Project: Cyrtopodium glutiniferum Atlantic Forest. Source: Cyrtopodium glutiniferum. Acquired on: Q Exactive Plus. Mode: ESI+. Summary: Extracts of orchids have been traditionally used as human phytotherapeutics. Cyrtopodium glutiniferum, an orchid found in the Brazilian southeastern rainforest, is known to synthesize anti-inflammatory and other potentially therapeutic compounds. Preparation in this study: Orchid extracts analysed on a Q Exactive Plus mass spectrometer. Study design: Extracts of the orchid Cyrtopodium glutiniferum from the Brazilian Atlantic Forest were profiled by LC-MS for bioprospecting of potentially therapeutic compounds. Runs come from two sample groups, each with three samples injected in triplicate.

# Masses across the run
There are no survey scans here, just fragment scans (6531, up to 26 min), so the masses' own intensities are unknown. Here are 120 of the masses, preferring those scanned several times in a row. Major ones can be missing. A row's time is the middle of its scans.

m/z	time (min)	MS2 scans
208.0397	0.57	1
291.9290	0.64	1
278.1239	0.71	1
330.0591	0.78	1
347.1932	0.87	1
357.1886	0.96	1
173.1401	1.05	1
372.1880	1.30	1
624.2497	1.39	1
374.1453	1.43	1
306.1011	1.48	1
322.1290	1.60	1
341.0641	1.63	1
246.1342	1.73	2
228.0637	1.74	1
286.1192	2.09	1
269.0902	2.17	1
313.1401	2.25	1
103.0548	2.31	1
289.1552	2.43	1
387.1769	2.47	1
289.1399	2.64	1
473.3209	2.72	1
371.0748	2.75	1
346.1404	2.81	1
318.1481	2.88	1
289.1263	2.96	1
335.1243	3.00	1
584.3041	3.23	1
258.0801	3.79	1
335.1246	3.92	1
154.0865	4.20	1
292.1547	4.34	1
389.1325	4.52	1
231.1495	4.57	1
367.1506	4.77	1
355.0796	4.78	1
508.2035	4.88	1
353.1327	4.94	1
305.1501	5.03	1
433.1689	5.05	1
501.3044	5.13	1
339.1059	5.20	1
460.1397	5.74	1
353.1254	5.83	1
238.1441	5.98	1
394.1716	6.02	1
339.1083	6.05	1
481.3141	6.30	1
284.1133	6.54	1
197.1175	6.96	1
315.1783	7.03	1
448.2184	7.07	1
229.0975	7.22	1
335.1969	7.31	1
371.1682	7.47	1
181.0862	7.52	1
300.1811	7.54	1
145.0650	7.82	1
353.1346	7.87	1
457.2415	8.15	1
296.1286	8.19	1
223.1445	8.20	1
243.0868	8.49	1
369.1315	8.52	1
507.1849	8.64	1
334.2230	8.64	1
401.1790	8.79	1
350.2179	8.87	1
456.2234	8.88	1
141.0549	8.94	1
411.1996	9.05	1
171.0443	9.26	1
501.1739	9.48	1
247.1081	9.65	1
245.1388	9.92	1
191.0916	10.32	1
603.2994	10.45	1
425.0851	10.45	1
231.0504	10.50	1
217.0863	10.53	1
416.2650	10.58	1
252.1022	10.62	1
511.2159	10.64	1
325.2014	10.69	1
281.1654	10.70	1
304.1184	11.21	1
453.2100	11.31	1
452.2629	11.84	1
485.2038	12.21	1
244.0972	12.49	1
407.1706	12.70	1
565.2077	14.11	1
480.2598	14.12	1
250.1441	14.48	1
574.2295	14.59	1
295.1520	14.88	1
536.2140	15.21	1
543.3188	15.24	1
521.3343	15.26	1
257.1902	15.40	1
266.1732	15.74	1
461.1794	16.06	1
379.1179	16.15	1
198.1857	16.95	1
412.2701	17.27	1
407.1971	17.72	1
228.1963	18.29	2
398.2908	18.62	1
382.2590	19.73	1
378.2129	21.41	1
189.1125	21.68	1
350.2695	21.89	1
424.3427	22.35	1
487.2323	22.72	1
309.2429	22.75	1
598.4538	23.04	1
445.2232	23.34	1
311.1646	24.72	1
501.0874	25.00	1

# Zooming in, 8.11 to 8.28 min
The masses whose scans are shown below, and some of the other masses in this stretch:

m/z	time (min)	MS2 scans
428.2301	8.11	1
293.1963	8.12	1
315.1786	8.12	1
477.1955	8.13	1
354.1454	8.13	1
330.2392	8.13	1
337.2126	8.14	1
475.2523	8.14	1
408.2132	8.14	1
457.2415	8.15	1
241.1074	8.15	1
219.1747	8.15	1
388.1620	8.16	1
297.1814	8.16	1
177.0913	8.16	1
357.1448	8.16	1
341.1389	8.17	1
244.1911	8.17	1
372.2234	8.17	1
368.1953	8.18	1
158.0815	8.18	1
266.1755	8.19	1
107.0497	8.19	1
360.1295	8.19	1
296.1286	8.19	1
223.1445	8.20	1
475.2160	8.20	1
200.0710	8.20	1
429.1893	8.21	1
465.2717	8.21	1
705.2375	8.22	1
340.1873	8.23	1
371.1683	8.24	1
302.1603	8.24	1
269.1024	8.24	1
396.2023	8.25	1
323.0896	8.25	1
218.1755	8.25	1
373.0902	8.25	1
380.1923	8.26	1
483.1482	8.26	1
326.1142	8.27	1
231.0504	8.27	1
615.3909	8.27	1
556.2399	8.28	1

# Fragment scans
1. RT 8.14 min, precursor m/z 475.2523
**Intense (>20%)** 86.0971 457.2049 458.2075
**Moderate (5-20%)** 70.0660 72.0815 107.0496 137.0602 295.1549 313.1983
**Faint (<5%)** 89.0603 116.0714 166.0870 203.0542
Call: Fragments with one fitting formula: 107.0496 C7H7O+, 86.0971 C5H12N+, 72.0815 C4H10N+.

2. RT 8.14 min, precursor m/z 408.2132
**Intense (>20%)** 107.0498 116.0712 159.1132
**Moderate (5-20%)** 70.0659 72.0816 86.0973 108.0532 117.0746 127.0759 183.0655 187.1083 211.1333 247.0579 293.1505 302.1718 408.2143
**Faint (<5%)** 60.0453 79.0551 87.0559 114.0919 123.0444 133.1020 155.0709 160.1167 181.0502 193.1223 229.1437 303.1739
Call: Ion C20H30N3O6+, likely [M+H]+ of C20H29N3O6; structure open. (p = 0.94).
Peak formulas, by exact mass: 70.0659: C4H8N+; 72.0816: C4H10N+; 86.0973: C5H12N+; 107.0498: C7H7O+; 116.0712: C5H10NO2+; 127.0759: C7H11O2+; 159.1132: C7H15N2O2+; 181.0502: C9H9O4+; 183.0655: C9H11O4+; 187.1083: C8H15N2O3+; 211.1333: C12H19O3+; 229.1437: C12H21O4+; 293.1505: C15H21N2O4+; 302.1718: C13H24N3O5+; 408.2143: C20H30N3O6+ (precursor)

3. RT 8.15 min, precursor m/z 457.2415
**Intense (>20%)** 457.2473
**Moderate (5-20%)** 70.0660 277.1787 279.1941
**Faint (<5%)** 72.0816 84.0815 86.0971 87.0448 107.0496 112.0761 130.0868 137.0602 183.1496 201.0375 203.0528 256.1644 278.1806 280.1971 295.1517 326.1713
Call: Precursor loses C6H12O6 to 277.1787. Fragments with one fitting formula: 130.0868 C6H12NO2+, 112.0761 C6H10NO+, 107.0496 C7H7O+, 86.0971 C5H12N+, 84.0815 C5H10N+.

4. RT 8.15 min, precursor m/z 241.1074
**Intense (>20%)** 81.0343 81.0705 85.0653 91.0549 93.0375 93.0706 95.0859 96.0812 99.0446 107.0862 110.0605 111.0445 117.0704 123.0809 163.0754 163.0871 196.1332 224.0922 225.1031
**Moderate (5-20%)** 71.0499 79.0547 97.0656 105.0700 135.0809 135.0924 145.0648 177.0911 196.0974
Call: Ion C12H17O5+, likely [M+H]+ of C12H16O5; structure open. (p = 0.94).
Peak formulas, by exact mass: 71.0499: C4H7O+; 79.0547: C6H7+; 81.0343: C5H5O+; 81.0705: C6H9+; 85.0653: C5H9O+; 91.0549: C7H7+; 93.0706: C7H9+; 95.0859: C7H11+; 97.0656: C6H9O+; 99.0446: C5H7O2+; 105.0700: C8H9+; 107.0862: C8H11+; 111.0445: C6H7O2+; 117.0704: C9H9+; 123.0809: C8H11O+; 135.0809: C9H11O+; 145.0648: C10H9O+; 163.0754: C10H11O2+ loss of C2H6O3; 177.0911: C11H13O2+ loss of CH2O2 + H2O
Chance of each structure for C12H16O5 [M+H]+: 2-carboxyethyl-5-furanpentanoic acid, O=C(O)CCCCc1ccc(CCC(=O)O)o1 10%; something else 90%

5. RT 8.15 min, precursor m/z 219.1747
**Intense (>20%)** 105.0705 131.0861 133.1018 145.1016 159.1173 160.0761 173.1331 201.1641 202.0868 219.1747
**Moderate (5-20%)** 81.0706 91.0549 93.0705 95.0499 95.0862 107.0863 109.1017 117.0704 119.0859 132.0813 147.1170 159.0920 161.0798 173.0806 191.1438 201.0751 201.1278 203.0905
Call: The ion is C15H23O+. (p = 1.00).
Peak formulas, by exact mass: 81.0706: C6H9+; 91.0549: C7H7+; 93.0705: C7H9+; 95.0499: C6H7O+; 95.0862: C7H11+; 105.0705: C8H9+; 107.0863: C8H11+; 109.1017: C8H13+; 117.0704: C9H9+; 119.0859: C9H11+; 131.0861: C10H11+ loss of C5H12O; 133.1018: C10H13+ loss of C5H10O; 145.1016: C11H13+ loss of C4H10O; 147.1170: C11H15+ loss of C4H8O; 159.1173: C12H15+ loss of C3H8O; 173.1331: C13H17+ loss of C2H6O; 191.1438: C13H19O+ loss of C2H4; 201.1641: C15H21+ loss of H2O; 219.1747: C15H23O+ (precursor)

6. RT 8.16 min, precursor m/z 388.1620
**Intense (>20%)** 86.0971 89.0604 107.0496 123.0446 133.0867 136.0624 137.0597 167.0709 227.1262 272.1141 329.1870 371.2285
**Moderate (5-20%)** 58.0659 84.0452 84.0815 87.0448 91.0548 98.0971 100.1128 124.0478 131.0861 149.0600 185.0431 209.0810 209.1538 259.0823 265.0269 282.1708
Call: Fragments with one fitting formula: 136.0624 C5H6N5+, 133.0867 C6H13O3+, 131.0861 C10H11+, 123.0446 C7H7O2+, 107.0496 C7H7O+, 100.1128 C6H14N+, 98.0971 C6H12N+, 91.0548 C7H7+, 89.0604 C4H9O2+, 87.0448 C4H7O2+, 86.0971 C5H12N+, 84.0815 C5H10N+, 84.0452 C4H6NO+.

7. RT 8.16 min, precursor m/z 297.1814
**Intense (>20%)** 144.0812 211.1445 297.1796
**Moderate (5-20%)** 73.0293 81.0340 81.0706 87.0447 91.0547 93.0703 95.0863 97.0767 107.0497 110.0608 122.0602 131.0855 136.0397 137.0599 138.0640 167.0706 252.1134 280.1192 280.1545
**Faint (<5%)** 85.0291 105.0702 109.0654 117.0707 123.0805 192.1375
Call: Precursor loses NH3 to 280.1545. Fragments with one fitting formula: 136.0397 C7H6NO2+, 117.0707 C9H9+, 110.0608 C6H8NO+, 109.0654 C7H9O+, 107.0497 C7H7O+, 105.0702 C8H9+, 97.0767 C5H9N2+, 95.0863 C7H11+, 93.0703 C7H9+, 91.0547 C7H7+, 87.0447 C4H7O2+, 85.0291 C4H5O2+, 81.0706 C6H9+, 81.0340 C5H5O+.

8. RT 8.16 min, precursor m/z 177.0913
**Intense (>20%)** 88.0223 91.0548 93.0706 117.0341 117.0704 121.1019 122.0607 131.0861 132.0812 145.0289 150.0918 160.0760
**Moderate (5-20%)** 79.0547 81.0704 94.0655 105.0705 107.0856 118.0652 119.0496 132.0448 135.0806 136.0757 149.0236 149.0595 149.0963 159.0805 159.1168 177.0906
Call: Tentative composition C11H13O2+.

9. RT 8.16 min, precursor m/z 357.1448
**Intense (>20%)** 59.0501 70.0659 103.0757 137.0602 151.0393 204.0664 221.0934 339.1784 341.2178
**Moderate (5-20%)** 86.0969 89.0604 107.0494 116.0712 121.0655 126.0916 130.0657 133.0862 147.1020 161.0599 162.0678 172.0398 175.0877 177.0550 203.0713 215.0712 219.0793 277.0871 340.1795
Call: [M+H]+ of C19H20N2O5; best candidate, uncertain: COc1cc(CNC(Cc2c[nH]c3ccc(O)cc23)C(=O)O)ccc1O. (p = 0.65).
Peak formulas, by exact mass: 59.0501: C3H7O+; 70.0659: C4H8N+; 86.0969: C5H12N+; 103.0757: C5H11O2+; 107.0494: C7H7O+; 116.0712: C5H10NO2+; 121.0655: C8H9O+; 126.0916: C7H12NO+; 130.0657: C9H8N+; 137.0602: C8H9O2+; 147.1020: C7H15O3+; 151.0393: C8H7O3+; 161.0599: C10H9O2+; 162.0678: C10H10O2+•; 172.0398: C10H6NO2+; 175.0877: C10H11N2O+; 177.0550: C10H9O3+; 203.0713: C12H11O3+; 204.0664: C11H10NO3+; 215.0712: C13H11O3+; 221.0934: C11H13N2O3+; 277.0871: C18H13O3+
Chance of each structure for C19H20N2O5 [M+H]+: COc1cc(CNC(Cc2c[nH]c3ccc(O)cc23)C(=O)O)ccc1O 65%; something else 35%

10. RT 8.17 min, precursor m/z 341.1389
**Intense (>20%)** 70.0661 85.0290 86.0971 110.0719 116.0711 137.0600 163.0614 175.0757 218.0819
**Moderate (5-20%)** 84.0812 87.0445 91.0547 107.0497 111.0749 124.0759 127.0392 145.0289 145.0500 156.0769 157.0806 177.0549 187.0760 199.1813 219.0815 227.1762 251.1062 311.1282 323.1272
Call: Precursor loses CH2O to 311.1282. Fragments with one fitting formula: 163.0614 C6H11O5+, 145.0500 C6H9O4+, 127.0392 C6H7O3+, 124.0759 C7H10NO+, 116.0711 C5H10NO2+, 110.0719 C5H8N3+, 107.0497 C7H7O+, 91.0547 C7H7+, 87.0445 C4H7O2+, 86.0971 C5H12N+, 85.0290 C4H5O2+, 84.0812 C5H10N+.

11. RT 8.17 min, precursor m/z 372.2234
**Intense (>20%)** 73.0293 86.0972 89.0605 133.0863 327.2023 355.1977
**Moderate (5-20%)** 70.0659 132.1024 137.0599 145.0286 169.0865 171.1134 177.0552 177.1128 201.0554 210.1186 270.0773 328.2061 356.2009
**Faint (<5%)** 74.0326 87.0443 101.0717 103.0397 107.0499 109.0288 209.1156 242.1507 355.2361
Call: Tentative composition C15H34NO9+. (p = 0.81).
Peak formulas, by exact mass: 73.0293: C3H5O2+; 89.0605: C4H9O2+; 107.0499: C7H7O+; 133.0863: C6H13O3+; 137.0599: C8H9O2+; 145.0286: C9H5O2+; 169.0865: C9H13O3+; 177.0552: C10H9O3+; 177.1128: C8H17O4+; 327.2023: C14H31O8+ loss of CH3NO; 355.1977: C15H31O9+ loss of NH3

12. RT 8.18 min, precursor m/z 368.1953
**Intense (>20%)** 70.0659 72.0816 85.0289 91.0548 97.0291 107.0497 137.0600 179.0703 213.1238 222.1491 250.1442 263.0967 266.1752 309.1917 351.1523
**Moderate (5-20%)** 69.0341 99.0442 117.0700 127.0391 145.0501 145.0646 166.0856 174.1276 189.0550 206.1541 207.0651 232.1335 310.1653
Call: Ion C16H31KN3O4+, likely [M+K]+ of C16H31N3O4; structure open. This ion alone may not settle the call. (p = 0.76).
Peak formulas, by exact mass: 69.0341: C4H5O+; 70.0659: C4H8N+; 72.0816: C4H10N+; 85.0289: C4H5O2+; 91.0548: C7H7+; 97.0291: C5H5O2+; 99.0442: C5H7O2+; 107.0497: C7H7O+; 117.0700: C9H9+; 127.0391: C6H7O3+; 137.0600: C8H9O2+; 145.0501: C6H9O4+; 145.0646: C10H9O+; 179.0703: C10H11O3+; 189.0550: C11H9O3+; 206.1541: C13H20NO+; 213.1238: C10H17N2O3+; 222.1491: C13H20NO2+; 232.1335: C14H18NO2+; 250.1442: C14H20NO3+

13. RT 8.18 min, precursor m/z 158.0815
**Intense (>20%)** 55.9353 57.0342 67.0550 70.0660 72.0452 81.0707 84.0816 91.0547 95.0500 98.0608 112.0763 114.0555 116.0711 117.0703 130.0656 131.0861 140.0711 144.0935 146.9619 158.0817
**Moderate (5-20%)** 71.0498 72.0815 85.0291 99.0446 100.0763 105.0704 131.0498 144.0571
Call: Ion C7H12NO3+, likely [M+H]+ of C7H11NO3; structure open. (p = 0.75).
Peak formulas, by exact mass: 57.0342: C3H5O+; 67.0550: C5H7+ loss of C2H5NO3; 70.0660: C4H8N+ loss of C3H4O3; 71.0498: C4H7O+ loss of C3H5NO2; 72.0452: C3H6NO+ loss of C4H6O2; 72.0815: C4H10N+ loss of C3H2O3; 81.0707: C6H9+ loss of CH3NO3; 84.0816: C5H10N+ loss of C2H2O3; 85.0291: C4H5O2+ loss of C3H7NO; 95.0500: C6H7O+ loss of CH5NO2; 98.0608: C5H8NO+ loss of C2H4O2; 99.0446: C5H7O2+ loss of C2H5NO; 100.0763: C5H10NO+ loss of C2H2O2; 112.0763: C6H10NO+ loss of CH2O2; 114.0555: C5H8NO2+ loss of C2H4O; 116.0711: C5H10NO2+ loss of C2H2O; 140.0711: C7H10NO2+ loss of H2O; 158.0817: C7H12NO3+ (precursor)

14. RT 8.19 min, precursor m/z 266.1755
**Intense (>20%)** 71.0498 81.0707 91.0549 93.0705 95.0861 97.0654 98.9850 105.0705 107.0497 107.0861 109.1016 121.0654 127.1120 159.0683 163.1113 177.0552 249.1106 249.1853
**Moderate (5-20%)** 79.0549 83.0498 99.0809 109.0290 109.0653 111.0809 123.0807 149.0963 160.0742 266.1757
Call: Tentative composition C15H24NO3+. (p = 0.65).
Peak formulas, by exact mass: 71.0498: C4H7O+; 79.0549: C6H7+; 81.0707: C6H9+; 83.0498: C5H7O+; 91.0549: C7H7+; 93.0705: C7H9+; 95.0861: C7H11+; 97.0654: C6H9O+; 99.0809: C6H11O+; 105.0705: C8H9+; 107.0497: C7H7O+; 107.0861: C8H11+; 109.0290: C6H5O2+; 109.0653: C7H9O+; 109.1016: C8H13+; 111.0809: C7H11O+; 121.0654: C8H9O+; 123.0807: C8H11O+; 127.1120: C8H15O+; 149.0963: C10H13O+; 266.1757: C15H24NO3+ (precursor)

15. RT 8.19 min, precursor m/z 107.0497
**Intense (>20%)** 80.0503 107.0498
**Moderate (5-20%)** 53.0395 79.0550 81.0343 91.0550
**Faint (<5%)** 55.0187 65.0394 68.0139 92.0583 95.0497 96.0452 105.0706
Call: The ion is C7H7O+. May be an in-source fragment.

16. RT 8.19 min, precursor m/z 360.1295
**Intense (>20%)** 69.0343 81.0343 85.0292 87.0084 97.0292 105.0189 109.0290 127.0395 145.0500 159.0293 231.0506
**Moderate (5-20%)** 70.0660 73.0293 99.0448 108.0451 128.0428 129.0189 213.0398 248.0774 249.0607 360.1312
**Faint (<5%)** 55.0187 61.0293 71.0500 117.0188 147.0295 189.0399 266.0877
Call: The ion is C15H22NO9+. (p = 1.00).
Peak formulas, by exact mass: 55.0187: C3H3O+; 69.0343: C4H5O+; 71.0500: C4H7O+; 73.0293: C3H5O2+; 81.0343: C5H5O+; 85.0292: C4H5O2+; 87.0084: C3H3O3+; 97.0292: C5H5O2+; 99.0448: C5H7O2+; 105.0189: C3H5O4+; 109.0290: C6H5O2+; 127.0395: C6H7O3+; 129.0189: C5H5O4+; 145.0500: C6H9O4+; 147.0295: C5H7O5+; 159.0293: C6H7O5+; 213.0398: C9H9O6+; 231.0506: C9H11O7+; 248.0774: C9H14NO7+; 266.0877: C9H16NO8+ loss of C6H6O; 360.1312: C15H22NO9+ (precursor)

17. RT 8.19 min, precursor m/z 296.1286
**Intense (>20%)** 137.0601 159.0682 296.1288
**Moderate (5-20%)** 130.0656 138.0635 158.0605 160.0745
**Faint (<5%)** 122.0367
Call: Ion C18H18NO3+, likely [M+H]+ of C18H17NO3; structure open. (p = 0.99).
Peak formulas, by exact mass: 130.0656: C9H8N+; 137.0601: C8H9O2+; 158.0605: C10H8NO+; 159.0682: C10H9NO+•; 296.1288: C18H18NO3+ (precursor)

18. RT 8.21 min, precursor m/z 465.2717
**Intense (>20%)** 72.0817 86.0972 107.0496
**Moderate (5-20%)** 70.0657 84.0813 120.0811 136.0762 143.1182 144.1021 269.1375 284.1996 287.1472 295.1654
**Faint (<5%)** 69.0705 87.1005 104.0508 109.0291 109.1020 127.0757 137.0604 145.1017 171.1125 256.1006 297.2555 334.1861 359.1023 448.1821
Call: Ion C23H37N4O6+, likely [M+H]+ of C23H36N4O6; structure open. (p = 0.94).
Peak formulas, by exact mass: 69.0705: C5H9+; 70.0657: C4H8N+; 72.0817: C4H10N+; 84.0813: C5H10N+; 86.0972: C5H12N+; 107.0496: C7H7O+; 109.1020: C8H13+; 120.0811: C8H10N+; 136.0762: C8H10NO+; 143.1182: C7H15N2O+; 144.1021: C7H14NO2+; 269.1375: C12H19N3O4+•

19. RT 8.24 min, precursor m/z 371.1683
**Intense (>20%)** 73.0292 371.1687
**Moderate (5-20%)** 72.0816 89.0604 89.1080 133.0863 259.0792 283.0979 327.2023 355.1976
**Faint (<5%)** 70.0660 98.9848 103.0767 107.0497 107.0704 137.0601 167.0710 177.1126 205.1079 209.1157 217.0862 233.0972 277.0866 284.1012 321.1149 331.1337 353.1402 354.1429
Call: Fragments with one fitting formula: 133.0863 C6H13O3+, 107.0497 C7H7O+, 89.1080 C4H13N2+, 89.0604 C4H9O2+, 73.0292 C3H5O2+.

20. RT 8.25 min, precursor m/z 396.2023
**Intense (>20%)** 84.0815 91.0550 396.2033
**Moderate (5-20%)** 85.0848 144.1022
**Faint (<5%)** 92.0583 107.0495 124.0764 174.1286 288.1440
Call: Tentative composition C20H30NO7+. (p = 0.72).
Peak formulas, by exact mass: 84.0815: C5H10N+; 91.0550: C7H7+; 144.1022: C7H14NO2+; 396.2033: C20H30NO7+ (precursor)

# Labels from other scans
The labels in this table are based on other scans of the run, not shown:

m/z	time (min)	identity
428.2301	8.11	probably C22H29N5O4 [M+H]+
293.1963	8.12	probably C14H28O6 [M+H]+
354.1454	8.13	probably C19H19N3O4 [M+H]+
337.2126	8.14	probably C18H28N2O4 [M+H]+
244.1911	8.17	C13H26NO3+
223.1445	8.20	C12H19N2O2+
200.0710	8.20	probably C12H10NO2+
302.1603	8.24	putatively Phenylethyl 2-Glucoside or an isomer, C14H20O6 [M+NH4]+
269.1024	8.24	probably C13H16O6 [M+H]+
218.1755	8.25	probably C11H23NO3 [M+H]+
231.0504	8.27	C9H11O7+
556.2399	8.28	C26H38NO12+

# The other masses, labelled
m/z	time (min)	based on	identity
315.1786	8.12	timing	probably [M+Na]+ of the molecule that gives 293.1963 (C14H28O6)
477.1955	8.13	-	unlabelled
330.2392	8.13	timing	probably [M+H]+ of the molecule that gives 368.1953 (C16H31N3O4)
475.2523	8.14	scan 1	unlabelled
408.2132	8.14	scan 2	probably C20H29N3O6 [M+H]+
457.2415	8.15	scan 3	unlabelled
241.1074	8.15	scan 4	probably C12H16O5 [M+H]+
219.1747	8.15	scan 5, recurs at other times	C15H23O+ (perhaps background, or a peak's tail)
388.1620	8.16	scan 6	unlabelled
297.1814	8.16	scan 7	unlabelled
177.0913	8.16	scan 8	tentatively C11H13O2+
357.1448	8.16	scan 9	tentatively COc1cc(CNC(Cc2c[nH]c3ccc(O)cc23)C(=O)O)ccc1O, C19H20N2O5 [M+H]+
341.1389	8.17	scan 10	unlabelled
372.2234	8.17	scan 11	tentatively C15H34NO9+
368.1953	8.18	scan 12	probably C16H31N3O4 [M+K]+
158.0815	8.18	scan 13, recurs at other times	probably C7H11NO3 [M+H]+ (perhaps background, or a peak's tail)
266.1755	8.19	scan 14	tentatively C15H24NO3+
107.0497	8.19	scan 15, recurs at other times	probably C7H7O+ (perhaps background, or a peak's tail)
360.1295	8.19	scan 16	C15H22NO9+
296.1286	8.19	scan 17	probably C18H17NO3 [M+H]+
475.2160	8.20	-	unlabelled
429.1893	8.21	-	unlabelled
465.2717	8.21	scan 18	probably C23H36N4O6 [M+H]+
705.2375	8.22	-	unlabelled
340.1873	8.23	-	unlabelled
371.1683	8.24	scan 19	unlabelled
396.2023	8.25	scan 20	tentatively C20H30NO7+
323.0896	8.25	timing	probably [M+K]+ of the molecule that gives 302.1603 (putatively Phenylethyl 2-Glucoside or an isomer)
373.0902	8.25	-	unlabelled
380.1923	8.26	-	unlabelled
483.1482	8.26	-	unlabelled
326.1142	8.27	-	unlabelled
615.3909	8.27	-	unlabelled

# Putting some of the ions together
- At 8.12 min, 2 masses probably come from one molecule, C14H28O6: 293.1963 [M+H]+ and 315.1786 [M+Na]+.
- At 8.18 min, 2 masses probably come from one molecule, C16H31N3O4: 368.1953 [M+K]+ and 330.2392 [M+H]+.
- At 8.24 min, 2 masses probably come from one molecule, putatively Phenylethyl 2-Glucoside or an isomer (C14H20O6): 302.1603 [M+NH4]+ and 323.0896 [M+K]+.